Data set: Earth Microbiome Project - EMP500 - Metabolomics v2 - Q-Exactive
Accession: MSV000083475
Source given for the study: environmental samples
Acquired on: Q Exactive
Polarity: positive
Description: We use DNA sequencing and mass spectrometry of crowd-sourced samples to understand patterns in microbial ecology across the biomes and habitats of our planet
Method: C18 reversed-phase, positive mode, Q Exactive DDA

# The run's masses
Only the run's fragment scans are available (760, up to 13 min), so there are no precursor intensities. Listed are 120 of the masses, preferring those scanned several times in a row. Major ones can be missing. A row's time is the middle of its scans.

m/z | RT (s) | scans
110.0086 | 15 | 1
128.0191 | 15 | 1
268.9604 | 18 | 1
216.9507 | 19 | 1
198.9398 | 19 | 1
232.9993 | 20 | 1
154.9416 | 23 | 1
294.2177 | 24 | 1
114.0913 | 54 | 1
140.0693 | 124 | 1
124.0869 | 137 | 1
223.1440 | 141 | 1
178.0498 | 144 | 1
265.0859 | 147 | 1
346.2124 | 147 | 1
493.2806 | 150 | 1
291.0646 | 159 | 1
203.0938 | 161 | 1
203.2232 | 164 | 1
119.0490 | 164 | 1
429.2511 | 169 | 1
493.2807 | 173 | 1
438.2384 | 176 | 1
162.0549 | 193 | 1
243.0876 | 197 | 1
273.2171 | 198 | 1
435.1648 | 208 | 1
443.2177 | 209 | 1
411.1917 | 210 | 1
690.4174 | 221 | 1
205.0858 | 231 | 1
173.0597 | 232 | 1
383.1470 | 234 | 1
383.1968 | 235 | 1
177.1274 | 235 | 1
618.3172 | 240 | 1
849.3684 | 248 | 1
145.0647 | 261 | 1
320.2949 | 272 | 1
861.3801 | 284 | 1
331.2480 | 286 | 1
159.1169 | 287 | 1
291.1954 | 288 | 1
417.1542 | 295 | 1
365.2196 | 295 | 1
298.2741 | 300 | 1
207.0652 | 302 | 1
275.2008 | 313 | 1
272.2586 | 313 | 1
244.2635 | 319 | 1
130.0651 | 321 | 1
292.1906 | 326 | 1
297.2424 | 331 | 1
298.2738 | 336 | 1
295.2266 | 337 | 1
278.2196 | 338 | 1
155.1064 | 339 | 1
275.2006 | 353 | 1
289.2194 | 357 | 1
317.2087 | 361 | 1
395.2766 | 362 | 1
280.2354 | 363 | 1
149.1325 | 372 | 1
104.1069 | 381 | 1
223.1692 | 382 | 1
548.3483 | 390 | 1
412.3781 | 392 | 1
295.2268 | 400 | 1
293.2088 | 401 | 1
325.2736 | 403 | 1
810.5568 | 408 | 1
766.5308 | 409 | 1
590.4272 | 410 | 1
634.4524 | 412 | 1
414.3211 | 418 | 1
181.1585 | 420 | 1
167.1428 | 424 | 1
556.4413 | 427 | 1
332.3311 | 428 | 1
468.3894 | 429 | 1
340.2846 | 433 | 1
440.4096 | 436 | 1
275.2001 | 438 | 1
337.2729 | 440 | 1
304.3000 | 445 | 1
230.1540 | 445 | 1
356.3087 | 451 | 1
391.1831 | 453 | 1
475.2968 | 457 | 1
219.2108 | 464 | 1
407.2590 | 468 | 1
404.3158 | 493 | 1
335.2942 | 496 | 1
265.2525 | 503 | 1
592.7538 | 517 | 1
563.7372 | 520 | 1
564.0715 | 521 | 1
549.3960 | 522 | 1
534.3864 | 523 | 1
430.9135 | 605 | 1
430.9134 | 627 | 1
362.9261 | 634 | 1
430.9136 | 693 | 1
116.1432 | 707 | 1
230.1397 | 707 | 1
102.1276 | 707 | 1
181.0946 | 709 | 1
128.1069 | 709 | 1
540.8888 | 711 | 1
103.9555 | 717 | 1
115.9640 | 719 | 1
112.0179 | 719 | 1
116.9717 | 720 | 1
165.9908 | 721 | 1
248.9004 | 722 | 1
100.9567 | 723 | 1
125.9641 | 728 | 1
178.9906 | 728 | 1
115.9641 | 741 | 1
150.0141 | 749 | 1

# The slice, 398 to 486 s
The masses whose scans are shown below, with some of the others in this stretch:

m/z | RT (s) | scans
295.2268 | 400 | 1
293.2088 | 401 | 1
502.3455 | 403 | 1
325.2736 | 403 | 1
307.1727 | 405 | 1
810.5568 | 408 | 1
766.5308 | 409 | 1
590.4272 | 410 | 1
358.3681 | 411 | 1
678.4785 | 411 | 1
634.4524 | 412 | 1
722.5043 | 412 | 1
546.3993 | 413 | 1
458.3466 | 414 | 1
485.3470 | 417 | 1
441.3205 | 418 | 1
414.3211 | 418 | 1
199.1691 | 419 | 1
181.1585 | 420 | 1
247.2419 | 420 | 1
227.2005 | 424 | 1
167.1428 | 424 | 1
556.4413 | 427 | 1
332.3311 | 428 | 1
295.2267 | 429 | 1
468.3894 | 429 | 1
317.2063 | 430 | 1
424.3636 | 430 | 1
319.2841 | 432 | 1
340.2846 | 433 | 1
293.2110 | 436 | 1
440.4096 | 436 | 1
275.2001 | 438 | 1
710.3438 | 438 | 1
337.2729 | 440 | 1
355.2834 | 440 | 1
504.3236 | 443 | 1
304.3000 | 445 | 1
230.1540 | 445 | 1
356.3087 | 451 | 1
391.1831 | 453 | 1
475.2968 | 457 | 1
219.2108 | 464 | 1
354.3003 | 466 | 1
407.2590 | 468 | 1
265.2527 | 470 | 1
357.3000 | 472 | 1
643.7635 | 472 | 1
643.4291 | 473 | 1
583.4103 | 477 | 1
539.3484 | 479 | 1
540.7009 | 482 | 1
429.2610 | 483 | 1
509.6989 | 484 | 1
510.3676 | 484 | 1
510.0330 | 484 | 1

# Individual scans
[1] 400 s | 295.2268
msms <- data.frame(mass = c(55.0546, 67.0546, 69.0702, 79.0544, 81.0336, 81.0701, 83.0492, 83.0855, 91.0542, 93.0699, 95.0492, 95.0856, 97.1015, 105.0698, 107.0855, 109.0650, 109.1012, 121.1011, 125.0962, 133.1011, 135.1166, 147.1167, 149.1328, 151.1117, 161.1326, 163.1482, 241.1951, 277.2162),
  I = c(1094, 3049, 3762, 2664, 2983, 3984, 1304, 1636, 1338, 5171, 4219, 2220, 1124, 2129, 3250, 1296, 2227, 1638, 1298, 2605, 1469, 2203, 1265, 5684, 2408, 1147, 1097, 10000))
A weak lead: FA 18:3;O, C18H30O3, [M+H]+. Estimated probability 0.56.
Annotated peaks:
  277.2162: C18H29O2+ (H2O lost)
  241.1951: C18H25+ (3 H2O lost)
  163.1482: C12H19+
  161.1326: C12H17+
  151.1117: C10H15O+
  149.1328: C11H17+
  147.1167: C11H15+
  135.1166: C10H15+
  133.1011: C10H13+
  125.0962: C8H13O+
  121.1011: C9H13+
  109.1012: C8H13+
  109.0650: C7H9O+
  107.0855: C8H11+
  105.0698: C8H9+
  97.1015: C7H13+
  95.0856: C7H11+
  95.0492: C6H7O+
  93.0699: C7H9+
  91.0542: C7H7+
  83.0855: C6H11+
  83.0492: C5H7O+
  81.0701: C6H9+
  81.0336: C5H5O+
  79.0544: C6H7+
  69.0702: C5H9+
  67.0546: C5H7+
  55.0546: C4H7+

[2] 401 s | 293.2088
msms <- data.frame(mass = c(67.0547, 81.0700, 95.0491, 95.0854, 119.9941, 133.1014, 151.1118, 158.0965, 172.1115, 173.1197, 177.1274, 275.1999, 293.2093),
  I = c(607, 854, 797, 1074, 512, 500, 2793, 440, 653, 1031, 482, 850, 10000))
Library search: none. Formula: undetermined. Fragments with one fitting formula: 95.0854 C7H11+, 81.0700 C6H9+, 67.0547 C5H7+.

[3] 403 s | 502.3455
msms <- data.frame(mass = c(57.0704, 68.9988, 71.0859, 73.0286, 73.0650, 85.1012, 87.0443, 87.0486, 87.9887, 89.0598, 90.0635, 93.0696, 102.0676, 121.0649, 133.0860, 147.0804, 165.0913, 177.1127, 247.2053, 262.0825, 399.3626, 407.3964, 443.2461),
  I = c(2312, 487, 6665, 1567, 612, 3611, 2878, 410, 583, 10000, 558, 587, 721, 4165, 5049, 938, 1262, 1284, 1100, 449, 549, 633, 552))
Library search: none. Formula: undetermined. Fragments with one fitting formula: 165.0913 C10H13O2+, 133.0860 C6H13O3+, 121.0649 C8H9O+, 93.0696 C7H9+, 89.0598 C4H9O2+, 87.0443 C4H7O2+, 85.1012 C6H13+, 73.0650 C4H9O+, 73.0286 C3H5O2+, 71.0859 C5H11+. Commonly read as 133.0860 (polyethylene glycol unit), 89.0598 (polyethylene glycol unit), though other structures fit.

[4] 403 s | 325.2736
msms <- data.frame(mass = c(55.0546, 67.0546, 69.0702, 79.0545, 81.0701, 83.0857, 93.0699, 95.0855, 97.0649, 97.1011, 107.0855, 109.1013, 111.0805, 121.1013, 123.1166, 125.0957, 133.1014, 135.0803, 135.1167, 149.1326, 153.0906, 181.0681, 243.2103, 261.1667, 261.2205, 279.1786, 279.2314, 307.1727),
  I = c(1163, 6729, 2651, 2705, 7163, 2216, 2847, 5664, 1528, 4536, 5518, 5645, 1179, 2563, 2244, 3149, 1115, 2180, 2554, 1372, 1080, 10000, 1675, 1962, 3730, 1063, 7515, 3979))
The ion is C20H37O3+. Estimated probability 0.99. Likely class: Fatty Acyls.
Annotated peaks:
  279.2314: C18H31O2+ (C2H6O lost)
  261.2205: C18H29O+
  243.2103: C18H27+
  153.0906: C9H13O2+
  149.1326: C11H17+
  135.1167: C10H15+
  135.0803: C9H11O+
  133.1014: C10H13+
  125.0957: C8H13O+
  123.1166: C9H15+
  121.1013: C9H13+
  111.0805: C7H11O+
  109.1013: C8H13+
  107.0855: C8H11+
  97.1011: C7H13+
  97.0649: C6H9O+
  95.0855: C7H11+
  93.0699: C7H9+
  83.0857: C6H11+
  81.0701: C6H9+
  79.0545: C6H7+
  69.0702: C5H9+
  67.0546: C5H7+
  55.0546: C4H7+

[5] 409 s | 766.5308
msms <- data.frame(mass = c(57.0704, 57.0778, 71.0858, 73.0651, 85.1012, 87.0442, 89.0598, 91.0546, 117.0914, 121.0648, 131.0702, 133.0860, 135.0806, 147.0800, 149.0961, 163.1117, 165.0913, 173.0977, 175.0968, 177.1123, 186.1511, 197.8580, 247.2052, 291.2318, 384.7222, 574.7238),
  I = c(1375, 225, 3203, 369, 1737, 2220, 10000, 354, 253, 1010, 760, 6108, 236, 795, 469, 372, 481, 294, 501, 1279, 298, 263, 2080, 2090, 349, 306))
[M+NH4]+ of C39H72O13; a weak lead is CCCCCCCCCc1ccc(OCCOCCOCCOCCOCCOCCOCCOCCOCCOCCOCCOCCO)cc1 or something close to it. Estimated probability 0.53. Likely class: Phenol ethers.
Structure candidates for C39H72O13 [M+NH4]+, most likely first:
  CCCCCCCCCc1ccc(OCCOCCOCCOCCOCCOCCOCCOCCOCCOCCOCCOCCO)cc1 (0.34)
  CCCCCCC(C)(C)c1ccc(OCCOCCOCCOCCOCCOCCOCCOCCOCCOCCOCCOCCO)cc1 (0.10)
  CCC(C)CCC(CC)c1ccc(OCCOCCOCCOCCOCCOCCOCCOCCOCCOCCOCCOCCO)cc1 (0.06)
  CCCCC(CCCC)c1ccc(OCCOCCOCCOCCOCCOCCOCCOCCOCCOCCOCCOCCO)cc1 (0.03)
  other (0.47)
Annotated peaks:
  291.2318: C19H31O2+
  247.2052: C17H27O+
  177.1123: C8H17O4+
  175.0968: C8H15O4+
  165.0913: C10H13O2+
  149.0961: C10H13O+
  147.0800: C10H11O+
  133.0860: C6H13O3+
  131.0702: C6H11O3+
  121.0648: C8H9O+
  89.0598: C4H9O2+
  87.0442: C4H7O2+
  85.1012: C6H13+
  71.0858: C5H11+
  57.0704: C4H9+

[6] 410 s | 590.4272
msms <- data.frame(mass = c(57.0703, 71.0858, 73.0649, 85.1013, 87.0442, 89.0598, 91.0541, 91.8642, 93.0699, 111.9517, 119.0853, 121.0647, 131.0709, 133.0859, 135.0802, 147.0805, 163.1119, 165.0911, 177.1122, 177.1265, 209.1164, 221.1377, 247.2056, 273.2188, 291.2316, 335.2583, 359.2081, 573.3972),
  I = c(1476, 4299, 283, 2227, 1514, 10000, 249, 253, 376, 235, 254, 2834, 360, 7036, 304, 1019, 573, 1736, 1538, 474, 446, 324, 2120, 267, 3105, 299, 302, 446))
[M+NH4]+ of C31H56O9; a weak lead is CCCCCCCCCc1ccc(OCCOCCOCCOCCOCCOCCOCCOCCO)cc1 or something close to it. Estimated probability 0.52. Likely class: Phenol ethers.
Structure candidates for C31H56O9 [M+NH4]+, most likely first:
  CCCCCCCCCc1ccc(OCCOCCOCCOCCOCCOCCOCCOCCO)cc1 (0.30)
  CCCCCCC(C)(C)c1ccc(OCCOCCOCCOCCOCCOCCOCCOCCO)cc1 (0.20)
  other (0.50)
Annotated peaks:
  291.2316: C19H31O2+
  247.2056: C17H27O+
  209.1164: C12H17O3+
  177.1265: C12H17O+
  165.0911: C10H13O2+
  163.1119: C11H15O+
  147.0805: C10H11O+
  121.0647: C8H9O+
  87.0442: C4H7O2+
  85.1013: C6H13+
  71.0858: C5H11+
  57.0703: C4H9+

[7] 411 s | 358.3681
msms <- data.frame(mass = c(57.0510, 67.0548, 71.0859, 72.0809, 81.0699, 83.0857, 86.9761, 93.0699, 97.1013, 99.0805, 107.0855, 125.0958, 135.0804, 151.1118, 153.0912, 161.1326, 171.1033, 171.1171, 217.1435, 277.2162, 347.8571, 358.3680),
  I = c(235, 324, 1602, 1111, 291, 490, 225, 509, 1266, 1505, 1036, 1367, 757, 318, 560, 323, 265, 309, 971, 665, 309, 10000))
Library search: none. Ranked ion formulas (unconfirmed): C22H48NO2+, score 0.69. Top candidate: [M+H]+ of C22H47NO2. Assuming C22H48NO2+: peaks explained: 125.0958 C8H13O+, 107.0855 C8H11+, 99.0805 C6H11O+, 97.1013 C7H13+, 93.0699 C7H9+, 83.0857 C6H11+, 81.0699 C6H9+, 72.0809 C4H10N+, 71.0859 C5H11+, 67.0548 C5H7+.

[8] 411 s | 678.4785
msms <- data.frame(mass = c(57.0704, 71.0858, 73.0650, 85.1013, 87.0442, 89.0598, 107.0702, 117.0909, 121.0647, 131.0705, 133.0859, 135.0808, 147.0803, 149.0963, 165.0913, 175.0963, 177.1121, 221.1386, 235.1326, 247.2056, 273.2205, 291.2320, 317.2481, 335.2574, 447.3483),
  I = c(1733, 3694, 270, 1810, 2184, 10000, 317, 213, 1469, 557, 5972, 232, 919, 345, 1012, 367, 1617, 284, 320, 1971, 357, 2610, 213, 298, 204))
[M+NH4]+ of C35H64O11; a weak lead is CCCCCCCCCc1ccc(OCCOCCOCCOCCOCCOCCOCCOCCOCCOCCO)cc1 or something close to it. Estimated probability 0.52.
Structure candidates for C35H64O11 [M+NH4]+, most likely first:
  CCCCCCCCCc1ccc(OCCOCCOCCOCCOCCOCCOCCOCCOCCOCCO)cc1 (0.18)
  CCCCCCC(C)(C)c1ccc(OCCOCCOCCOCCOCCOCCOCCOCCOCCOCCO)cc1 (0.14)
  CC(C)CC(C)CC(C)c1ccc(OCCOCCOCCOCCOCCOCCOCCOCCOCCOCCO)cc1 (0.06)
  other (0.62)
Annotated peaks:
  291.2320: C19H31O2+
  247.2056: C17H27O+
  177.1121: C8H17O4+
  165.0913: C10H13O2+
  147.0803: C10H11O+
  133.0859: C6H13O3+
  131.0705: C6H11O3+
  121.0647: C8H9O+
  89.0598: C4H9O2+
  87.0442: C4H7O2+
  85.1013: C6H13+
  71.0858: C5H11+
  57.0704: C4H9+

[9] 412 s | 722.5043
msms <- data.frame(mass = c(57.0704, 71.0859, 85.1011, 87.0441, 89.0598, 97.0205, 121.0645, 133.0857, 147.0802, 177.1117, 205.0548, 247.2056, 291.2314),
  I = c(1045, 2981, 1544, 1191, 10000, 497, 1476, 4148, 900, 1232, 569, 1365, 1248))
[M+NH4]+ of C37H68O12; a weak lead is CCCCCCCCCc1ccc(OCCOCCOCCOCCOCCOCCOCCOCCOCCOCCOCCO)cc1 or something close to it. Estimated probability 0.52. Likely class: Phenol ethers.
Structure candidates for C37H68O12 [M+NH4]+, most likely first:
  CCCCCCCCCc1ccc(OCCOCCOCCOCCOCCOCCOCCOCCOCCOCCOCCO)cc1 (0.37)
  CCCCCCC(C)(C)c1ccc(OCCOCCOCCOCCOCCOCCOCCOCCOCCOCCOCCO)cc1 (0.11)
  CCC(C)CCC(CC)c1ccc(OCCOCCOCCOCCOCCOCCOCCOCCOCCOCCOCCO)cc1 (0.06)
  other (0.46)
Annotated peaks:
  291.2314: C19H31O2+
  247.2056: C17H27O+
  177.1117: C8H17O4+
  147.0802: C10H11O+
  133.0857: C6H13O3+
  121.0645: C8H9O+
  89.0598: C4H9O2+
  87.0441: C4H7O2+
  85.1011: C6H13+
  71.0859: C5H11+
  57.0704: C4H9+

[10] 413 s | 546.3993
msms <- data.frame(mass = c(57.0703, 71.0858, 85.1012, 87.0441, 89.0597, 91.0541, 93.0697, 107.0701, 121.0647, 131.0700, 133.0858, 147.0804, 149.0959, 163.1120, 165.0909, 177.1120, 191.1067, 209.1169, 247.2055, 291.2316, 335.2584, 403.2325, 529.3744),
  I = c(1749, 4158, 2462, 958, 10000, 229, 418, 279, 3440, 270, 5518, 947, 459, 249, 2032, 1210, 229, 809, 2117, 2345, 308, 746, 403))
[M+NH4]+ of C29H52O8; a weak lead is CCCCCCCCCc1ccc(OCCOCCOCCOCCOCCOCCOCCO)cc1 or something close to it. Estimated probability 0.52. Likely class: Benzene and substituted derivatives.
Structure candidates for C29H52O8 [M+NH4]+, most likely first:
  CCCCCCCCCc1ccc(OCCOCCOCCOCCOCCOCCOCCO)cc1 (0.22)
  CCCCCCC(C)(C)c1ccc(OCCOCCOCCOCCOCCOCCOCCO)cc1 (0.18)
  other (0.60)
Annotated peaks:
  529.3744: C29H53O8+ (NH3 lost)
  403.2325: C20H35O8+
  291.2316: C19H31O2+
  247.2055: C17H27O+
  209.1169: C12H17O3+
  165.0909: C10H13O2+
  149.0959: C10H13O+
  147.0804: C10H11O+
  121.0647: C8H9O+
  93.0697: C7H9+
  87.0441: C4H7O2+
  85.1012: C6H13+
  71.0858: C5H11+
  57.0703: C4H9+

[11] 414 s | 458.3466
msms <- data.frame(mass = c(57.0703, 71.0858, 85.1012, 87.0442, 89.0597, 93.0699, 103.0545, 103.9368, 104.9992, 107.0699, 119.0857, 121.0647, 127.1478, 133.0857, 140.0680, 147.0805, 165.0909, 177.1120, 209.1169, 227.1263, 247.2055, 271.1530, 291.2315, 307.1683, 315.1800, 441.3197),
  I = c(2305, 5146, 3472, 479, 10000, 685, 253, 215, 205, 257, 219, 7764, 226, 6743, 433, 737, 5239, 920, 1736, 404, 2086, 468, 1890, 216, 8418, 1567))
C25H48NO6+; most likely C25H44O6 as [M+NH4]+. No structure assigned. Estimated probability 0.98. Likely class: Benzene and substituted derivatives.
Structure candidates for C25H44O6 [M+NH4]+, most likely first:
  CCCCCCC(C)(C)c1ccc(OCCOCCOCCOCCOCCO)cc1 (0.28)
  CCCCCCCCCc1ccc(OCCOCCOCCOCCOCCO)cc1 (0.14)
  other (0.58)
Annotated peaks:
  441.3197: C25H45O6+ (NH3 lost)
  315.1800: C16H27O6+
  271.1530: C14H23O5+
  247.2055: C17H27O+
  209.1169: C12H17O3+
  165.0909: C10H13O2+
  147.0805: C10H11O+
  121.0647: C8H9O+
  93.0699: C7H9+
  87.0442: C4H7O2+
  85.1012: C6H13+
  71.0858: C5H11+
  57.0703: C4H9+

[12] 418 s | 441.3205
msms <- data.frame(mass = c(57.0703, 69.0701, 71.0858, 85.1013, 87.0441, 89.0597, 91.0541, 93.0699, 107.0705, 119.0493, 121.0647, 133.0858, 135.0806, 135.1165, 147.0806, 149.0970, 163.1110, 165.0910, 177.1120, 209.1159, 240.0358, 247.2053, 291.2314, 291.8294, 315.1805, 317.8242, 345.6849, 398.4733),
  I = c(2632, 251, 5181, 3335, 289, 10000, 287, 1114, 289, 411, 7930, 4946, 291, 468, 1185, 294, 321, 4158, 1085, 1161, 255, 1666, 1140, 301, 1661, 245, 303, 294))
Appears at about the same time as scan 11, and together they fit one molecule, C25H44O6, as [M+NH4]+ there and [M+H]+ here. [M+H]+ of C25H44O6; a weak lead is CCCCCCCCCc1ccc(OCCOCCOCCOCCOCCO)cc1 or something close to it. Estimated probability 0.52.
Structure candidates for C25H44O6 [M+H]+, most likely first:
  CCCCCCCCCc1ccc(OCCOCCOCCOCCOCCO)cc1 (0.28)
  CCCCCCC(C)(C)c1ccc(OCCOCCOCCOCCOCCO)cc1 (0.14)
  other (0.58)
Annotated peaks:
  315.1805: C16H27O6+
  291.2314: C19H31O2+
  247.2053: C17H27O+
  165.0910: C10H13O2+
  147.0806: C10H11O+
  135.1165: C10H15+
  121.0647: C8H9O+
  119.0493: C8H7O+
  93.0699: C7H9+
  85.1013: C6H13+
  71.0858: C5H11+
  57.0703: C4H9+

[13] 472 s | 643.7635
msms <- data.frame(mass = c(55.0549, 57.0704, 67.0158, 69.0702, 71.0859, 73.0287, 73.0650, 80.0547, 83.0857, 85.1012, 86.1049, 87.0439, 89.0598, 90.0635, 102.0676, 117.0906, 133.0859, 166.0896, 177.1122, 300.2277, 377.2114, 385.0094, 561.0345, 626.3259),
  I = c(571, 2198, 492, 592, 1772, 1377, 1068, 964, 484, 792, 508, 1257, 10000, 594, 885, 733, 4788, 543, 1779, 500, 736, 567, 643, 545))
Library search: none. Formula: undetermined. Fragments with one fitting formula: 133.0859 C6H13O3+, 117.0906 C6H13O2+, 89.0598 C4H9O2+, 87.0439 C4H7O2+, 85.1012 C6H13+, 73.0650 C4H9O+, 73.0287 C3H5O2+, 71.0859 C5H11+, 69.0702 C5H9+. Commonly read as 133.0859 (polyethylene glycol unit), 89.0598 (polyethylene glycol unit), though other structures fit.

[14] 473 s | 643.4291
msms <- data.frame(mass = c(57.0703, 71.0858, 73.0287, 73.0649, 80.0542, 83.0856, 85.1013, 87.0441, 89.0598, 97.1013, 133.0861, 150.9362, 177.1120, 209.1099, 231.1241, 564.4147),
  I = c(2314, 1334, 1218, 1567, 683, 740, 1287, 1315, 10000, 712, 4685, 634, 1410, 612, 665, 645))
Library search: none. Formula: undetermined. Fragments with one fitting formula: 133.0861 C6H13O3+, 97.1013 C7H13+, 89.0598 C4H9O2+, 87.0441 C4H7O2+, 85.1013 C6H13+, 83.0856 C6H11+, 73.0649 C4H9O+, 73.0287 C3H5O2+, 71.0858 C5H11+, 57.0703 C4H9+. Commonly read as 133.0861 (polyethylene glycol unit), 89.0598 (polyethylene glycol unit), though other structures fit.

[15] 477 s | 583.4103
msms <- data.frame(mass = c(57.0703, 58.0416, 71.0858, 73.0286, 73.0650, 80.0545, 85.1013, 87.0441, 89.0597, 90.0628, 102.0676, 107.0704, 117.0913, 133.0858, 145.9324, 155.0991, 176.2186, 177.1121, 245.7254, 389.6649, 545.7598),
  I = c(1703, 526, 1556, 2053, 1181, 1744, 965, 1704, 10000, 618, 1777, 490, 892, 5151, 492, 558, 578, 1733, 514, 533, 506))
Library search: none. Formula: undetermined. Fragments with one fitting formula: 133.0858 C6H13O3+, 117.0913 C6H13O2+, 89.0597 C4H9O2+, 87.0441 C4H7O2+, 85.1013 C6H13+, 73.0650 C4H9O+, 73.0286 C3H5O2+, 71.0858 C5H11+, 57.0703 C4H9+. Commonly read as 133.0858 (polyethylene glycol unit), 89.0597 (polyethylene glycol unit), though other structures fit.

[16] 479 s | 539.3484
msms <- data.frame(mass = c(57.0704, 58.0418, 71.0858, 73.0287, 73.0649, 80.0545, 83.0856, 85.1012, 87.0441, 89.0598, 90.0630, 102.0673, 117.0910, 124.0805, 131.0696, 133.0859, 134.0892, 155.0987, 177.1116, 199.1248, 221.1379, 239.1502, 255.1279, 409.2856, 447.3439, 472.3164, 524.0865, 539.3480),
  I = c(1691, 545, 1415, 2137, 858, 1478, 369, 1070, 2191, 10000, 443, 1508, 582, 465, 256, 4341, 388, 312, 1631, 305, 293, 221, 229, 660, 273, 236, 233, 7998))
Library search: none. Formula: undetermined. Fragments with one fitting formula: 133.0859 C6H13O3+, 117.0910 C6H13O2+, 89.0598 C4H9O2+, 87.0441 C4H7O2+, 85.1012 C6H13+, 73.0649 C4H9O+, 73.0287 C3H5O2+, 71.0858 C5H11+. Commonly read as 133.0859 (polyethylene glycol unit), 89.0598 (polyethylene glycol unit), though other structures fit.

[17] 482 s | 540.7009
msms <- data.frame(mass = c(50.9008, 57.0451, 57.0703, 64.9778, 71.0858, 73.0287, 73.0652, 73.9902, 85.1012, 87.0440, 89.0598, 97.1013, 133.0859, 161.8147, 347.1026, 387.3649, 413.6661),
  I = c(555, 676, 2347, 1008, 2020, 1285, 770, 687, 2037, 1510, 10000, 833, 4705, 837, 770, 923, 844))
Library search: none. Formula: undetermined. Fragments with one fitting formula: 133.0859 C6H13O3+, 97.1013 C7H13+, 89.0598 C4H9O2+, 87.0440 C4H7O2+, 85.1012 C6H13+, 73.0652 C4H9O+, 73.0287 C3H5O2+, 71.0858 C5H11+, 57.0703 C4H9+, 57.0451 C2H5N2+. Commonly read as 133.0859 (polyethylene glycol unit), 89.0598 (polyethylene glycol unit), though other structures fit.

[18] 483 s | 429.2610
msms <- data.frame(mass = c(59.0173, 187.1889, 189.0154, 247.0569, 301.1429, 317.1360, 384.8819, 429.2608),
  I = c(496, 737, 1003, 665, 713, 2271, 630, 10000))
Ion formula probably C24H38NaO5+. Estimated probability 0.83.
Annotated peaks:
  429.2608: precursor
  317.1360: C16H22NaO5+
  247.0569: C11H12NaO5+
  189.0154: C8H6NaO4+

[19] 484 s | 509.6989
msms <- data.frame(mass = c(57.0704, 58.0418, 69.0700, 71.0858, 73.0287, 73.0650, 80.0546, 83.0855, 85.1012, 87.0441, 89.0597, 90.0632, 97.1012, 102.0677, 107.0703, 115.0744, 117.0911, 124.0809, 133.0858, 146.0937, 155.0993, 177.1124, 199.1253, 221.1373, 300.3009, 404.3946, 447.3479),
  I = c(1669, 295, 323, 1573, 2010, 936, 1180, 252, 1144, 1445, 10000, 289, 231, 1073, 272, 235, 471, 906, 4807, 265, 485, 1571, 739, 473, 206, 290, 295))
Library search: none. Formula: undetermined. Fragments with one fitting formula: 133.0858 C6H13O3+, 89.0597 C4H9O2+, 87.0441 C4H7O2+, 85.1012 C6H13+, 73.0650 C4H9O+, 73.0287 C3H5O2+, 71.0858 C5H11+. Commonly read as 133.0858 (polyethylene glycol unit), 89.0597 (polyethylene glycol unit), though other structures fit.

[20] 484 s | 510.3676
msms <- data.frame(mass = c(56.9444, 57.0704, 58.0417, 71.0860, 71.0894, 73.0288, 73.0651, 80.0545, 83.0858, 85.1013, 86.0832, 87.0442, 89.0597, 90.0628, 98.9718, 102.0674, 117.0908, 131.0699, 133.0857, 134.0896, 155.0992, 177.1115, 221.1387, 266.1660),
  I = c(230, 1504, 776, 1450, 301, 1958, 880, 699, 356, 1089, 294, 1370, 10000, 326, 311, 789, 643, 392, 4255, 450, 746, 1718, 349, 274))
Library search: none. Formula: undetermined. Fragments with one fitting formula: 133.0857 C6H13O3+, 117.0908 C6H13O2+, 89.0597 C4H9O2+, 87.0442 C4H7O2+, 85.1013 C6H13+, 73.0651 C4H9O+, 73.0288 C3H5O2+, 71.0860 C5H11+. Commonly read as 133.0857 (polyethylene glycol unit), 89.0597 (polyethylene glycol unit), though other structures fit.

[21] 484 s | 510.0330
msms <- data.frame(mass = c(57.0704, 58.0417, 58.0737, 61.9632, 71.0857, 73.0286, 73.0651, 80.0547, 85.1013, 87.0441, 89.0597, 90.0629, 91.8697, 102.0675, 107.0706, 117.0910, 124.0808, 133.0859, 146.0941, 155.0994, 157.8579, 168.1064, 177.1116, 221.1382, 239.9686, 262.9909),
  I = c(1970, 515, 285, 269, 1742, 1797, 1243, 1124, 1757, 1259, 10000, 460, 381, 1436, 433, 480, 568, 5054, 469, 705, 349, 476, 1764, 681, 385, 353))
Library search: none. Formula: undetermined. Fragments with one fitting formula: 133.0859 C6H13O3+, 89.0597 C4H9O2+, 87.0441 C4H7O2+, 85.1013 C6H13+, 73.0651 C4H9O+, 73.0286 C3H5O2+, 71.0857 C5H11+. Commonly read as 133.0859 (polyethylene glycol unit), 89.0597 (polyethylene glycol unit), though other structures fit.

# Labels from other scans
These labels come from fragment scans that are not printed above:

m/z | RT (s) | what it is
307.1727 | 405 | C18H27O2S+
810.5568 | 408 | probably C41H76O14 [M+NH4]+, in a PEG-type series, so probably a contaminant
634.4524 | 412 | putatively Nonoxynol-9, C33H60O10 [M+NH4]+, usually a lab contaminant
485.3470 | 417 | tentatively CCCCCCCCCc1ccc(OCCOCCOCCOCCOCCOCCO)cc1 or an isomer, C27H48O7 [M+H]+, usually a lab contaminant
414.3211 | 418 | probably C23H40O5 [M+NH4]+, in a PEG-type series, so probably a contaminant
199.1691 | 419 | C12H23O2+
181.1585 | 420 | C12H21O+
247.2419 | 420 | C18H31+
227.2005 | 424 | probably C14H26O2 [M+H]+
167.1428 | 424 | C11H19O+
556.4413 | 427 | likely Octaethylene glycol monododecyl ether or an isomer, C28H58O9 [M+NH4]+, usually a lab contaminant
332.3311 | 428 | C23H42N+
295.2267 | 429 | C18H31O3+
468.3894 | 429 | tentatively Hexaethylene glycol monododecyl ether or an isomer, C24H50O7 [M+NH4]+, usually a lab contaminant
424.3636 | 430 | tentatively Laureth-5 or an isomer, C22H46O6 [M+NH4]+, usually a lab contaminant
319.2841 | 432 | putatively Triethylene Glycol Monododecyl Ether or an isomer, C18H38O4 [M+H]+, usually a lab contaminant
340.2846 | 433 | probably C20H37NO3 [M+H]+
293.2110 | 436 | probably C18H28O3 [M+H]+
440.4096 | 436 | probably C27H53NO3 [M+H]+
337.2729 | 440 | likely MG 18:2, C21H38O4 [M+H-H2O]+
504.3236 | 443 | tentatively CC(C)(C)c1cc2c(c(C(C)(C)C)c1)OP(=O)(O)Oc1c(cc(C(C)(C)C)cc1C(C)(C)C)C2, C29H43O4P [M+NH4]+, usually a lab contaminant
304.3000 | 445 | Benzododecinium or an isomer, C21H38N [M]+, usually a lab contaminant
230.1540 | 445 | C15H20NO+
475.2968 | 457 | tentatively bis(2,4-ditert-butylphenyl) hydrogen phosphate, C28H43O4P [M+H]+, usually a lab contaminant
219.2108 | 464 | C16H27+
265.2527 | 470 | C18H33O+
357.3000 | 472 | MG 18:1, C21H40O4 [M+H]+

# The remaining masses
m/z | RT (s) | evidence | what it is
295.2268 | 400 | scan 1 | tentatively FA 18:3;O, C18H30O3 [M+H]+
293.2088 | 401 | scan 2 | not assigned
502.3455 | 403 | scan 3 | not assigned
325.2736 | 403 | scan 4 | C20H37O3+
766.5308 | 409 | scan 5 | tentatively CCCCCCCCCc1ccc(OCCOCCOCCOCCOCCOCCOCCOCCOCCOCCOCCOCCO)cc1 or an isomer, C39H72O13 [M+NH4]+, usually a lab contaminant
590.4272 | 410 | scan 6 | tentatively CCCCCCCCCc1ccc(OCCOCCOCCOCCOCCOCCOCCOCCO)cc1 or an isomer, C31H56O9 [M+NH4]+, usually a lab contaminant
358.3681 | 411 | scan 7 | not assigned
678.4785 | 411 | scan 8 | tentatively CCCCCCCCCc1ccc(OCCOCCOCCOCCOCCOCCOCCOCCOCCOCCO)cc1 or an isomer, C35H64O11 [M+NH4]+, usually a lab contaminant
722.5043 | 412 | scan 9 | tentatively CCCCCCCCCc1ccc(OCCOCCOCCOCCOCCOCCOCCOCCOCCOCCOCCO)cc1 or an isomer, C37H68O12 [M+NH4]+, usually a lab contaminant
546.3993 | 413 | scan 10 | tentatively CCCCCCCCCc1ccc(OCCOCCOCCOCCOCCOCCOCCO)cc1 or an isomer, C29H52O8 [M+NH4]+, usually a lab contaminant
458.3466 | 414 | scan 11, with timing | probably [M+NH4]+ of the molecule that gives 441.3205 (tentatively CCCCCCCCCc1ccc(OCCOCCOCCOCCOCCO)cc1 or an isomer), usually a lab contaminant
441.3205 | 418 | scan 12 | tentatively CCCCCCCCCc1ccc(OCCOCCOCCOCCOCCO)cc1 or an isomer, C25H44O6 [M+H]+, usually a lab contaminant
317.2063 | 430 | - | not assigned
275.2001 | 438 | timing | probably [M+H-H2O]+ of the molecule that gives 293.2110 (C18H28O3)
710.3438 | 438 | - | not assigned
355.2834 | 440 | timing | probably [M+H]+ of the molecule that gives 337.2729 (likely MG 18:2)
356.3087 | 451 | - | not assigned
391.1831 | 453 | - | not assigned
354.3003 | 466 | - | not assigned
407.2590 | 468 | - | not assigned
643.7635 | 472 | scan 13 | not assigned
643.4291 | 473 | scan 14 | not assigned
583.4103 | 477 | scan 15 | not assigned
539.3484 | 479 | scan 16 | not assigned
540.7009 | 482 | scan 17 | not assigned
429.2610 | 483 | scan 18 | tentatively C24H38NaO5+
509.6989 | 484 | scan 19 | not assigned
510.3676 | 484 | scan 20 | not assigned
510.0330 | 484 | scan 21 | not assigned

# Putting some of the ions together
- At 418 s, 2 masses probably come from one molecule, tentatively CCCCCCCCCc1ccc(OCCOCCOCCOCCOCCO)cc1 or an isomer (C25H44O6), usually a lab contaminant: 441.3205 [M+H]+ and 458.3466 [M+NH4]+.
- At 436 s, 2 masses probably come from one molecule, C18H28O3: 293.2110 [M+H]+ and 275.2001 [M+H-H2O]+.
- At 440 s, 2 masses probably come from one molecule, likely MG 18:2 (C21H38O4): 337.2729 [M+H-H2O]+ and 355.2834 [M+H]+.